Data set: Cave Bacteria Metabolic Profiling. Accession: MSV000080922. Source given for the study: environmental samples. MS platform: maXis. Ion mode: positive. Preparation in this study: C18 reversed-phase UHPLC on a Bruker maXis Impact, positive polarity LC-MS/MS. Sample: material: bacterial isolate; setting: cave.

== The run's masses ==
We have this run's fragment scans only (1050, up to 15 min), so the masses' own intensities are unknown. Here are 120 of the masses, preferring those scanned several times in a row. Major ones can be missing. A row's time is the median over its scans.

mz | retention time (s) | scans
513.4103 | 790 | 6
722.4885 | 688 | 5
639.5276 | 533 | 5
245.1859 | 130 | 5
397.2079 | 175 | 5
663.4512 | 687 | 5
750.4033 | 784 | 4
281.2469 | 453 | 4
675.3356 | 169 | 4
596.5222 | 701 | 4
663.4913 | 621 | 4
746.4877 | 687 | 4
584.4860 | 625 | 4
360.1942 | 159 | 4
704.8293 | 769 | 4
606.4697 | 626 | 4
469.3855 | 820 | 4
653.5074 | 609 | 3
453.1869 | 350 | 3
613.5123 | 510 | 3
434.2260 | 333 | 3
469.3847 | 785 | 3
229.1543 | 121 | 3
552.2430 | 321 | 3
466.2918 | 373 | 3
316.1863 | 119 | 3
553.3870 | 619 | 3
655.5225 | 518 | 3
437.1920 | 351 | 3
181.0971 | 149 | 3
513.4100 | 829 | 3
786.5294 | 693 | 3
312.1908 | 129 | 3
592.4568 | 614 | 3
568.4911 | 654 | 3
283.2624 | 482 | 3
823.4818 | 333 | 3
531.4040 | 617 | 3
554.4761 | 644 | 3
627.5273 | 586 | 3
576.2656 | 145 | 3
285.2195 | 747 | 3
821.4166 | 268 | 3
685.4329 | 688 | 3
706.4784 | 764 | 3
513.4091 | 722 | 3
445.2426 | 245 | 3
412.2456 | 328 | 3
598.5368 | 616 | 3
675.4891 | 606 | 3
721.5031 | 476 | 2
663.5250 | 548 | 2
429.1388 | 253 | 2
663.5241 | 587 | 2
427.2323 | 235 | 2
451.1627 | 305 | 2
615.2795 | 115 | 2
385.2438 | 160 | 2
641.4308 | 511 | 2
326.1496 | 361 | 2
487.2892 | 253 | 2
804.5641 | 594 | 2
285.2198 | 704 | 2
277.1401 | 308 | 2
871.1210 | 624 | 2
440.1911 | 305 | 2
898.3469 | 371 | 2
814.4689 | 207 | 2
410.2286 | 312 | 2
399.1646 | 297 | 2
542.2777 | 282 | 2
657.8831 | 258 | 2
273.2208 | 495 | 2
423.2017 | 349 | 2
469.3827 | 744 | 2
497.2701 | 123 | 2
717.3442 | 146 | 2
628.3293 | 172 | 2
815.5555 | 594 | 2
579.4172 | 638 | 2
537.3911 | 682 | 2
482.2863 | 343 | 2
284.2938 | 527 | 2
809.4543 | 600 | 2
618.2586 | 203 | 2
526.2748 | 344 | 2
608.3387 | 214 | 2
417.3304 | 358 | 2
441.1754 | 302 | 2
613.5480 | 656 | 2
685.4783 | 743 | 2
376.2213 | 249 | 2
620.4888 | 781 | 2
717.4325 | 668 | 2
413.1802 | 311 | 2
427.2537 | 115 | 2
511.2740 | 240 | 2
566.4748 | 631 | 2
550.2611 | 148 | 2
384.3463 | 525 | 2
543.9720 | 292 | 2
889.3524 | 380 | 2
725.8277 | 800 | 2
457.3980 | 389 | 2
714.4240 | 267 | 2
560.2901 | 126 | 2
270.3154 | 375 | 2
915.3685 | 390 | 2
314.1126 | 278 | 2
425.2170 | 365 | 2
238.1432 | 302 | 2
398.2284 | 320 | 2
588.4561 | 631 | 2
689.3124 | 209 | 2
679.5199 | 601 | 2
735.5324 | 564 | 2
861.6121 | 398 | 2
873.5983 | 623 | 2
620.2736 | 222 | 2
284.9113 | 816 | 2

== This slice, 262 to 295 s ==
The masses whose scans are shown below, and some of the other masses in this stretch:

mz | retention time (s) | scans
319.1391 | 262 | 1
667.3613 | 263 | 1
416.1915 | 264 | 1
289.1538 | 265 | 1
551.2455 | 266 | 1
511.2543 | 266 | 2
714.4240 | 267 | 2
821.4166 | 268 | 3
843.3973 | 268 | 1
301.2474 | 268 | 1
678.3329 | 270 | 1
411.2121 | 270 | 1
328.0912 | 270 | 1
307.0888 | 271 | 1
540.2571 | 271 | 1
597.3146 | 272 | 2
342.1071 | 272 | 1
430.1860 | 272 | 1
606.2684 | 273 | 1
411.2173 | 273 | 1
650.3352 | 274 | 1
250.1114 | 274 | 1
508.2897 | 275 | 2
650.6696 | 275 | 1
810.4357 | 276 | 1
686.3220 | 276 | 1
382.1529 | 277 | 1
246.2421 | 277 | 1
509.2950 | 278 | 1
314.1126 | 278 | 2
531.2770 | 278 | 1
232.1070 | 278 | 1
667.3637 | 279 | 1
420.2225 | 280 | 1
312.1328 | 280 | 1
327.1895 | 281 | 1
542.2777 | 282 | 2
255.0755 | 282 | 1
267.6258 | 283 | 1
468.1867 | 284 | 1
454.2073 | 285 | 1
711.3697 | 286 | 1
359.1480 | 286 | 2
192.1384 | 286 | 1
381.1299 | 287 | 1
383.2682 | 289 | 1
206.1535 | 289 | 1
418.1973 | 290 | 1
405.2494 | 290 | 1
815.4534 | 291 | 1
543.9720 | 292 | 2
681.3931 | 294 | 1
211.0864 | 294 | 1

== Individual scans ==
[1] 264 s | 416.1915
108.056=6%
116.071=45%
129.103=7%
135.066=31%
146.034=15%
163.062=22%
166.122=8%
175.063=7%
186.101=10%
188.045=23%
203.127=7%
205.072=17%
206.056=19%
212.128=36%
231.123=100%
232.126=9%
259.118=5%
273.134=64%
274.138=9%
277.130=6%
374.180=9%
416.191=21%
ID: Fragments with one fitting formula: 116.071 C5H10NO2+. Formula: undetermined. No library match.

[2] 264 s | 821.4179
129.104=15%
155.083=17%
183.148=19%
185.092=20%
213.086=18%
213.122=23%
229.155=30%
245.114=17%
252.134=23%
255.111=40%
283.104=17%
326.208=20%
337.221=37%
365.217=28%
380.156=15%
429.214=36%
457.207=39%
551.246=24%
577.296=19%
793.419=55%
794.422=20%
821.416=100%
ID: Likely formula C41H56N8O10 ([M+H]+, ion C41H57N8O10+). This scan alone may not settle the call. (p = 0.73).
Assigned peaks:
155.083 = C7H11N2O2+
183.148 = C10H19N2O+
185.092 = C8H13N2O3+
252.134 = C12H18N3O3+
793.419 = C40H57N8O9+ (loss of CO)
821.416 = C41H57N8O10+ precursor

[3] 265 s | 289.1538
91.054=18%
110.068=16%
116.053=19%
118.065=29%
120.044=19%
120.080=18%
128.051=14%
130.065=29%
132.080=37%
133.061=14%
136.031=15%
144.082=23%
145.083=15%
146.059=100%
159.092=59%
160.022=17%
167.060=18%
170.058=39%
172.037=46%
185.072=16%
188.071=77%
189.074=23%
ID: Likely Trp-C5:0, CCCCC(=O)NC(Cc1c[nH]c2ccccc12)C(=O)O or a close isomer (C16H20N2O3, [M+H]+). (p = 0.74). Class: Carboxylic acids and derivatives.
Assigned peaks:
91.054 = C7H7+
118.065 = C8H8N+
120.044 = C7H6NO+
120.080 = C8H10N+
128.051 = C9H6N+
130.065 = C9H8N+
132.080 = C9H10N+
133.061 = C4H9N2O3+
144.082 = C10H10N+
146.059 = C9H8NO+
159.092 = C10H11N2+
185.072 = C11H9N2O+
188.071 = C11H10NO2+
Chance of each structure for C16H20N2O3 [M+H]+:
Trp-C5:0, CCCCC(=O)NC(Cc1c[nH]c2ccccc12)C(=O)O: 41%
N-(2-methylbutanoyl)-tryptophan, CCC(C)C(=O)NC(Cc1c[nH]c2ccccc12)C(=O)O: 6%
3-(1H-indol-3-yl)-2-(3-methylbutanoylamino)propanoic acid, CC(C)CC(=O)NC(Cc1c[nH]c2ccccc12)C(=O)O (in silico): 4%
something else: 49%

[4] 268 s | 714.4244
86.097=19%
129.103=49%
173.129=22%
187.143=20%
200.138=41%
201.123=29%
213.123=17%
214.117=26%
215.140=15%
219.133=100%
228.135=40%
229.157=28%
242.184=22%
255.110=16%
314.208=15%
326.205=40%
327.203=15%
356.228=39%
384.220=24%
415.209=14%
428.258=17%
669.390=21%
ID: Fragments with one fitting formula: 86.097 C5H12N+. Possible markers: 86.097 (leucine or isoleucine immonium). Formula: undetermined. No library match.

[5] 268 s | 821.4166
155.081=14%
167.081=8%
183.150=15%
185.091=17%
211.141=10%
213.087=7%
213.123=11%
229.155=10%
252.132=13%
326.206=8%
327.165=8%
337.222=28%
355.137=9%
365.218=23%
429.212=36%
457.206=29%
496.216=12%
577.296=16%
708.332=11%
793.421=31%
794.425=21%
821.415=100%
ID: Likely formula C41H56N8O10 ([M+H]+, ion C41H57N8O10+). (p = 0.79).
Assigned peaks:
155.081 = C7H11N2O2+
183.150 = C10H19N2O+
229.155 = C11H21N2O3+
793.421 = C40H57N8O9+ (loss of CO)
821.415 = C41H57N8O10+ precursor

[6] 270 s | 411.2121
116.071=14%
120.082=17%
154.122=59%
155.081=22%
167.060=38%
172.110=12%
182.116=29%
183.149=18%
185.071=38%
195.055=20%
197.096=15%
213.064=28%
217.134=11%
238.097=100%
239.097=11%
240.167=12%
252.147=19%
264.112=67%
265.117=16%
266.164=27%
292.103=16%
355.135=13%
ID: Fragments with one fitting formula: 116.071 C5H10NO2+. Formula candidates: C20H31N2O7+, score 0.12. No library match.

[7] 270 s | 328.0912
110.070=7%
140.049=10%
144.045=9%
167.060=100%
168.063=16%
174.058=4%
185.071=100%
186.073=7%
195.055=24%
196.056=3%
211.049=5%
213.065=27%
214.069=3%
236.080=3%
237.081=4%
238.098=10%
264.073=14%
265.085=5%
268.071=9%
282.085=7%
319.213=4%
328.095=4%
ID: Likely formula C16H13N3O5 ([M+H]+, ion C16H14N3O5+). (p = 0.97).
Assigned peaks:
110.070 = C5H8N3+
140.049 = C10H6N+
144.045 = C9H6NO+
167.060 = C11H7N2+
185.071 = C11H9N2O+
195.055 = C12H7N2O+
211.049 = C12H7N2O2+
213.065 = C12H9N2O2+
238.098 = C14H12N3O+ (loss of C2H2O4)
268.071 = C14H10N3O3+ (loss of C2H4O2)
282.085 = C15H12N3O3+ (loss of CH2O2)
328.095 = C16H14N3O5+ precursor
Chance of each structure for C16H13N3O5 [M+H]+:
O=C(O)CC(NC(=O)c1nccc2c1[nH]c1ccccc12)C(=O)O (in silico): 14%
O=C(O)CC(NC(=O)c1cc2c(cn1)[nH]c1ccccc12)C(=O)O (in silico): 7%
something else: 79%

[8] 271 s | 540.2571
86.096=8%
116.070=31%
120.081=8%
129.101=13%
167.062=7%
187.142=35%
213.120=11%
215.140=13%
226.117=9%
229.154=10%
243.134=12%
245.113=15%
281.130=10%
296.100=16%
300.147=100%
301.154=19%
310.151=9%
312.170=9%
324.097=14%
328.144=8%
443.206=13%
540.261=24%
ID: Fragments with one fitting formula: 116.070 C5H10NO2+, 86.096 C5H12N+. Formula: undetermined. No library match.

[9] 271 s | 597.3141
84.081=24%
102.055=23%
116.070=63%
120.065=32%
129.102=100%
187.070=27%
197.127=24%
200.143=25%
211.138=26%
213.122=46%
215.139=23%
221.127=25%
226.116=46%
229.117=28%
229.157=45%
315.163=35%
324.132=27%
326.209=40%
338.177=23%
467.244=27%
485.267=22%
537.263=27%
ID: Fragments with one fitting formula: 120.065 C4H10NO3+, 116.070 C5H10NO2+, 102.055 C4H8NO2+, 84.081 C5H10N+. Possible markers: 84.081 (lysine or pipecolate immonium). Formula: undetermined. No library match.

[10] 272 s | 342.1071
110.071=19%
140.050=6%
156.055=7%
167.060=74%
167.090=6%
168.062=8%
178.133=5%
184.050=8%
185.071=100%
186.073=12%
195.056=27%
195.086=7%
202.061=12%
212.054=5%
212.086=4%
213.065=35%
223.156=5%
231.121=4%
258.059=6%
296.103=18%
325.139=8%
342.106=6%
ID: Likely formula C17H15N3O5 ([M+H]+, ion C17H16N3O5+). (p = 0.91). Class: Carboxylic acids and derivatives.
Assigned peaks:
110.071 = C5H8N3+
140.050 = C10H6N+
156.055 = C9H6N3+
167.060 = C11H7N2+
184.050 = C10H6N3O+
185.071 = C11H9N2O+
195.056 = C12H7N2O+
202.061 = C10H8N3O2+
212.054 = C9H10NO5+
213.065 = C12H9N2O2+
296.103 = C16H14N3O3+ (loss of CH2O2)
342.106 = C17H16N3O5+ precursor
Chance of each structure for C17H15N3O5 [M+H]+:
O=C(O)CCC(NC(=O)c1cc2c(cn1)[nH]c1ccccc12)C(=O)O (in silico): 9%
O=C(O)CCC(NC(=O)c1nccc2c1[nH]c1ccccc12)C(=O)O (in silico): 4%
something else: 87%

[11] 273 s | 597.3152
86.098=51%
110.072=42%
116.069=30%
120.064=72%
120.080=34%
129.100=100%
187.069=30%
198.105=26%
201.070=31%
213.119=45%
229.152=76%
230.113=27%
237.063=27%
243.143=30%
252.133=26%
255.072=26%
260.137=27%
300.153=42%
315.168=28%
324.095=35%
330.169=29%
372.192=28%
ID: Fragments with one fitting formula: 120.064 C4H10NO3+, 116.069 C5H10NO2+, 86.098 C5H12N+. Possible markers: 86.098 (leucine or isoleucine immonium). Formula: undetermined. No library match.

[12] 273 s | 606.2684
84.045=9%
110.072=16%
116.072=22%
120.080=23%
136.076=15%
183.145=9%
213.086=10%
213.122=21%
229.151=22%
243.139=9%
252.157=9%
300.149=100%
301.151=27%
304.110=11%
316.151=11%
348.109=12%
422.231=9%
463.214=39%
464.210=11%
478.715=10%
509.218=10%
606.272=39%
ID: Fragments with one fitting formula: 116.072 C5H10NO2+, 84.045 C4H6NO+. Formula: undetermined. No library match.

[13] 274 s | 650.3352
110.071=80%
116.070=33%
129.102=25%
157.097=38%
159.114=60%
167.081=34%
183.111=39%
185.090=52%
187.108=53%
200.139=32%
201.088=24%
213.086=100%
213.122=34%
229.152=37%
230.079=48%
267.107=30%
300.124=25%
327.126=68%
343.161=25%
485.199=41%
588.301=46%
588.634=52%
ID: Fragments with one fitting formula: 116.070 C5H10NO2+. Formula: undetermined. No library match.

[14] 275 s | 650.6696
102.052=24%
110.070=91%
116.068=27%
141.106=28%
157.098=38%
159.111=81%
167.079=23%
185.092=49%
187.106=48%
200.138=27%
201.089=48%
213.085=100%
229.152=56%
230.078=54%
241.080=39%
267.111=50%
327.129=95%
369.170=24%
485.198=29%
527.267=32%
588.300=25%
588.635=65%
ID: Formula: undetermined. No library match.

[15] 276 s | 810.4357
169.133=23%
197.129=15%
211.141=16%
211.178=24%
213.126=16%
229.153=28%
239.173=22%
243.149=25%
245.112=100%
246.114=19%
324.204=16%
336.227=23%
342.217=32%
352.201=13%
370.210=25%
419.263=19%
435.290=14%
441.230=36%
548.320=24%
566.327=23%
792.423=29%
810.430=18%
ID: Mass differences fit H2O to 792.423. Formula: undetermined. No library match.

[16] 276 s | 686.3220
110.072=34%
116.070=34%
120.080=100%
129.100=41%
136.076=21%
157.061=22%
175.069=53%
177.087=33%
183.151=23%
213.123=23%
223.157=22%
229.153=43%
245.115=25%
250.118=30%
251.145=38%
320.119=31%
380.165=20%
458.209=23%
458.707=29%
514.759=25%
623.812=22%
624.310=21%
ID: Fragments with one fitting formula: 116.070 C5H10NO2+. Formula: undetermined. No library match.

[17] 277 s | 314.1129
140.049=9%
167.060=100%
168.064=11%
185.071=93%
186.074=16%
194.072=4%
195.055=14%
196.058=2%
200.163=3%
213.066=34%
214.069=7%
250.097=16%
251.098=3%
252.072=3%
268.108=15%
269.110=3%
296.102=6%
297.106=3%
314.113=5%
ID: [M+H]+ of C16H15N3O4; best candidate, uncertain: CC(O)C(NC(=O)c1cc2c(cn1)[nH]c1ccccc12)C(=O)O. (p = 0.61).
Assigned peaks:
140.049 = C10H6N+
167.060 = C11H7N2+
185.071 = C11H9N2O+
194.072 = C12H8N3+
195.055 = C12H7N2O+
213.066 = C12H9N2O2+
250.097 = C15H12N3O+ (loss of CH2O2 + H2O)
268.108 = C15H14N3O2+ (loss of CH2O2)
296.102 = C16H14N3O3+ (loss of H2O)
314.113 = C16H16N3O4+ precursor
Chance of each structure for C16H15N3O4 [M+H]+:
CC(O)C(NC(=O)c1cc2c(cn1)[nH]c1ccccc12)C(=O)O: 61%
CC(O)C(NC(=O)c1nccc2c1[nH]c1ccccc12)C(=O)O (in silico): 4%
something else: 35%

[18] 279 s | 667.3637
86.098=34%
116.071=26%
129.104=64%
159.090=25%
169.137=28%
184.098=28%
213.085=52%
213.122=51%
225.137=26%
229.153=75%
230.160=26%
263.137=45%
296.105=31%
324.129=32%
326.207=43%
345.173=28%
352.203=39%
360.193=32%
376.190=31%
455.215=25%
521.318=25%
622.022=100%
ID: Best ion formula, uncertain: C34H48N7O7+. What was isolated is the M+1 isotope of that ion. (p = 0.68)

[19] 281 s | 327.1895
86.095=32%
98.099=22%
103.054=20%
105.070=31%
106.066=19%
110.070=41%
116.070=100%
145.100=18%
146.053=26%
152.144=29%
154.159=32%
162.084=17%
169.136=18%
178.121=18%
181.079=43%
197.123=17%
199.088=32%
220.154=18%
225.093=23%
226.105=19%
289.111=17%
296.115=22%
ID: Fragments with one fitting formula: 154.159 C10H20N+, 152.144 C10H18N+, 116.070 C5H10NO2+, 86.095 C5H12N+. Formula: undetermined. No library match.

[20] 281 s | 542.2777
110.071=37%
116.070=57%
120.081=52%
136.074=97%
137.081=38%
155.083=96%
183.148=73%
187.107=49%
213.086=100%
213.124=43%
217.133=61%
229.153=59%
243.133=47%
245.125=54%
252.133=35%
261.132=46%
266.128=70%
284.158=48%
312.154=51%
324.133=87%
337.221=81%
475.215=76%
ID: Fragments with one fitting formula: 116.070 C5H10NO2+. Formula: undetermined. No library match.

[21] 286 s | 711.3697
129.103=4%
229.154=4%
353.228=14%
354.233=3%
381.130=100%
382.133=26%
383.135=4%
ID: Formula candidates: C35H55N2O13+, score 0.19. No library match.

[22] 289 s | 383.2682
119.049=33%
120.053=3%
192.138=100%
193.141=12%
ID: Composition C24H35N2O2+; not identified further. (p = 1.00). Class: Benzene and substituted derivatives.
Assigned peaks:
119.049 = C8H7O+
192.138 = C12H18NO+

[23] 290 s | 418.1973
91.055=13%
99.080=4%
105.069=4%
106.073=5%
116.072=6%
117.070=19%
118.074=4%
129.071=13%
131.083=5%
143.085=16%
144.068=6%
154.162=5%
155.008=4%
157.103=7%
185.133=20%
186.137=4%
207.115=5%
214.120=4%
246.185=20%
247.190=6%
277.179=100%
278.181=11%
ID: Fragments are those of a lysophosphatidylethanolamine. Mass fits LPE 14:4, C19H32NO7P, as [M+H]+. The chain is known only by its carbons and double bonds.
Assigned peaks:
91.055 = C7H7+
105.069 = C8H9+
116.072 = C5H10NO2+
117.070 = C9H9+
129.071 = C10H9+
143.085 = C11H11+
157.103 = C12H13+
185.133 = C14H17+
246.185 = C16H24NO+
277.179 = C17H25O3+

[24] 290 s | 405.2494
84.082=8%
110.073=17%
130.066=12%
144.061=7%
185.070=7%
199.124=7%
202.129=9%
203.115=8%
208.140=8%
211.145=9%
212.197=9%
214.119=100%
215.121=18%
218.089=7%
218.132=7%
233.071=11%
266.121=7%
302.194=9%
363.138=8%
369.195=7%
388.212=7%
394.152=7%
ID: Composition C24H34N2NaO2+; not identified further. Another ion of the same compound would help confirm this. (p = 0.98).
Assigned peaks:
84.082 = C5H10N+
130.066 = C9H8N+
199.124 = C13H15N2+
203.115 = C10H16N2NaO+
214.119 = C12H17NNaO+
233.071 = C13H10N2NaO+

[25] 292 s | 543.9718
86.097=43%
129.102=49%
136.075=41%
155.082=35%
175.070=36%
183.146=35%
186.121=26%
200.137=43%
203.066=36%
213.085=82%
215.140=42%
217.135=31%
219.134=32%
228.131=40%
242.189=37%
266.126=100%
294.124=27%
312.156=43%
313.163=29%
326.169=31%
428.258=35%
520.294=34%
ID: Fragments with one fitting formula: 86.097 C5H12N+. Possible markers: 86.097 (leucine or isoleucine immonium). Formula: undetermined. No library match.

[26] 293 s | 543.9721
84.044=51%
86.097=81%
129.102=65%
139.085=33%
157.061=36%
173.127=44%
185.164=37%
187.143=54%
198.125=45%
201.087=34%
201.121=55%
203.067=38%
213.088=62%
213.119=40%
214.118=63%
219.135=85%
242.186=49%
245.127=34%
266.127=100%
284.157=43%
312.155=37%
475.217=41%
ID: Fragments with one fitting formula: 86.097 C5H12N+. Possible markers: 86.097 (leucine or isoleucine immonium). Formula: undetermined. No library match.

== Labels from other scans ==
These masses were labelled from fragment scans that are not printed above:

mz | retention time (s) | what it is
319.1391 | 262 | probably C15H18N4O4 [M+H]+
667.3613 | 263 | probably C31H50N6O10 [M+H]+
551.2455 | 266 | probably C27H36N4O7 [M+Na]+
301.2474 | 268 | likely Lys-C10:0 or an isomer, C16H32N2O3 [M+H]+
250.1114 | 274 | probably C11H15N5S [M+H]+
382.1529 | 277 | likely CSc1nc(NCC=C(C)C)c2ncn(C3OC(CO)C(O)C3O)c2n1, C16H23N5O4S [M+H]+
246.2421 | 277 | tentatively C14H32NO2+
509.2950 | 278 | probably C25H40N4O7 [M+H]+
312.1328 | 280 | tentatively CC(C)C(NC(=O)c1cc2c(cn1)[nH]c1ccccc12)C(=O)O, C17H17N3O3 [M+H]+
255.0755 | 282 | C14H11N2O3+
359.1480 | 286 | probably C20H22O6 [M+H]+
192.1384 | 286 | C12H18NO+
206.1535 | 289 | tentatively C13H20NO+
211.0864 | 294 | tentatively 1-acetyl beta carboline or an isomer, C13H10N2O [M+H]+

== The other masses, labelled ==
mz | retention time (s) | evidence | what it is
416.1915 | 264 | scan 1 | unknown
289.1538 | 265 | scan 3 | likely Trp-C5:0 or an isomer, C16H20N2O3 [M+H]+
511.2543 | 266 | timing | probably [M+H-H2O]+ of the molecule that gives 551.2455 (C27H36N4O7)
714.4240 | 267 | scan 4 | unknown
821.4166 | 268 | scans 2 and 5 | probably C41H56N8O10 [M+H]+
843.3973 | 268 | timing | probably [M+Na]+ of the molecule that gives 821.4166 (C41H56N8O10)
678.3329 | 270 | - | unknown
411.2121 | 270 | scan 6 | unknown
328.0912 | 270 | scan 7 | probably C16H13N3O5 [M+H]+
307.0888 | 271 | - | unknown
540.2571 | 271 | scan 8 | unknown
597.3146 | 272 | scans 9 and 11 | unknown
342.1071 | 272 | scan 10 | probably C17H15N3O5 [M+H]+
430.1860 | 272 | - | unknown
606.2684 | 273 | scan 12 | unknown
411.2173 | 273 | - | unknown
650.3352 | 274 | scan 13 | unknown
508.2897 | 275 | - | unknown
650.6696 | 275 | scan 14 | unknown
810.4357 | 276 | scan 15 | unknown
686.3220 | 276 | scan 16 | unknown
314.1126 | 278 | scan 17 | tentatively CC(O)C(NC(=O)c1cc2c(cn1)[nH]c1ccccc12)C(=O)O, C16H15N3O4 [M+H]+
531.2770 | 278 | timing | probably [M+Na]+ of the molecule that gives 509.2950 (C25H40N4O7)
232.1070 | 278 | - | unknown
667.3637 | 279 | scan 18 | perhaps an isotope peak of C34H48N7O7+
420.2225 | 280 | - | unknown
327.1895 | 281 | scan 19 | unknown
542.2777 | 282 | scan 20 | unknown
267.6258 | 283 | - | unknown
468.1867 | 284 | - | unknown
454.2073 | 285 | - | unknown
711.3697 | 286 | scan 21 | unknown
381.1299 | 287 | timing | probably [M+Na]+ of the molecule that gives 359.1480 (C20H22O6)
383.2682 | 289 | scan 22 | C24H35N2O2+
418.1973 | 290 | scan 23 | LPE 14:4, C19H32NO7P [M+H]+
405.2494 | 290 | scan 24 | probably C24H34N2NaO2+
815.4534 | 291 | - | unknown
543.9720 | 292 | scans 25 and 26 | unknown
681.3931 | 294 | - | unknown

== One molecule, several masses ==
- At 266 s, 2 masses probably come from one molecule, C27H36N4O7: 551.2455 [M+Na]+ and 511.2543 [M+H-H2O]+.
- At 268 s, 2 masses probably come from one molecule, C41H56N8O10: 821.4166 [M+H]+ and 843.3973 [M+Na]+.
- At 278 s, 2 masses probably come from one molecule, C25H40N4O7: 509.2950 [M+H]+ and 531.2770 [M+Na]+.
- At 286 s, 2 masses probably come from one molecule, C20H22O6: 359.1480 [M+H]+ and 381.1299 [M+Na]+.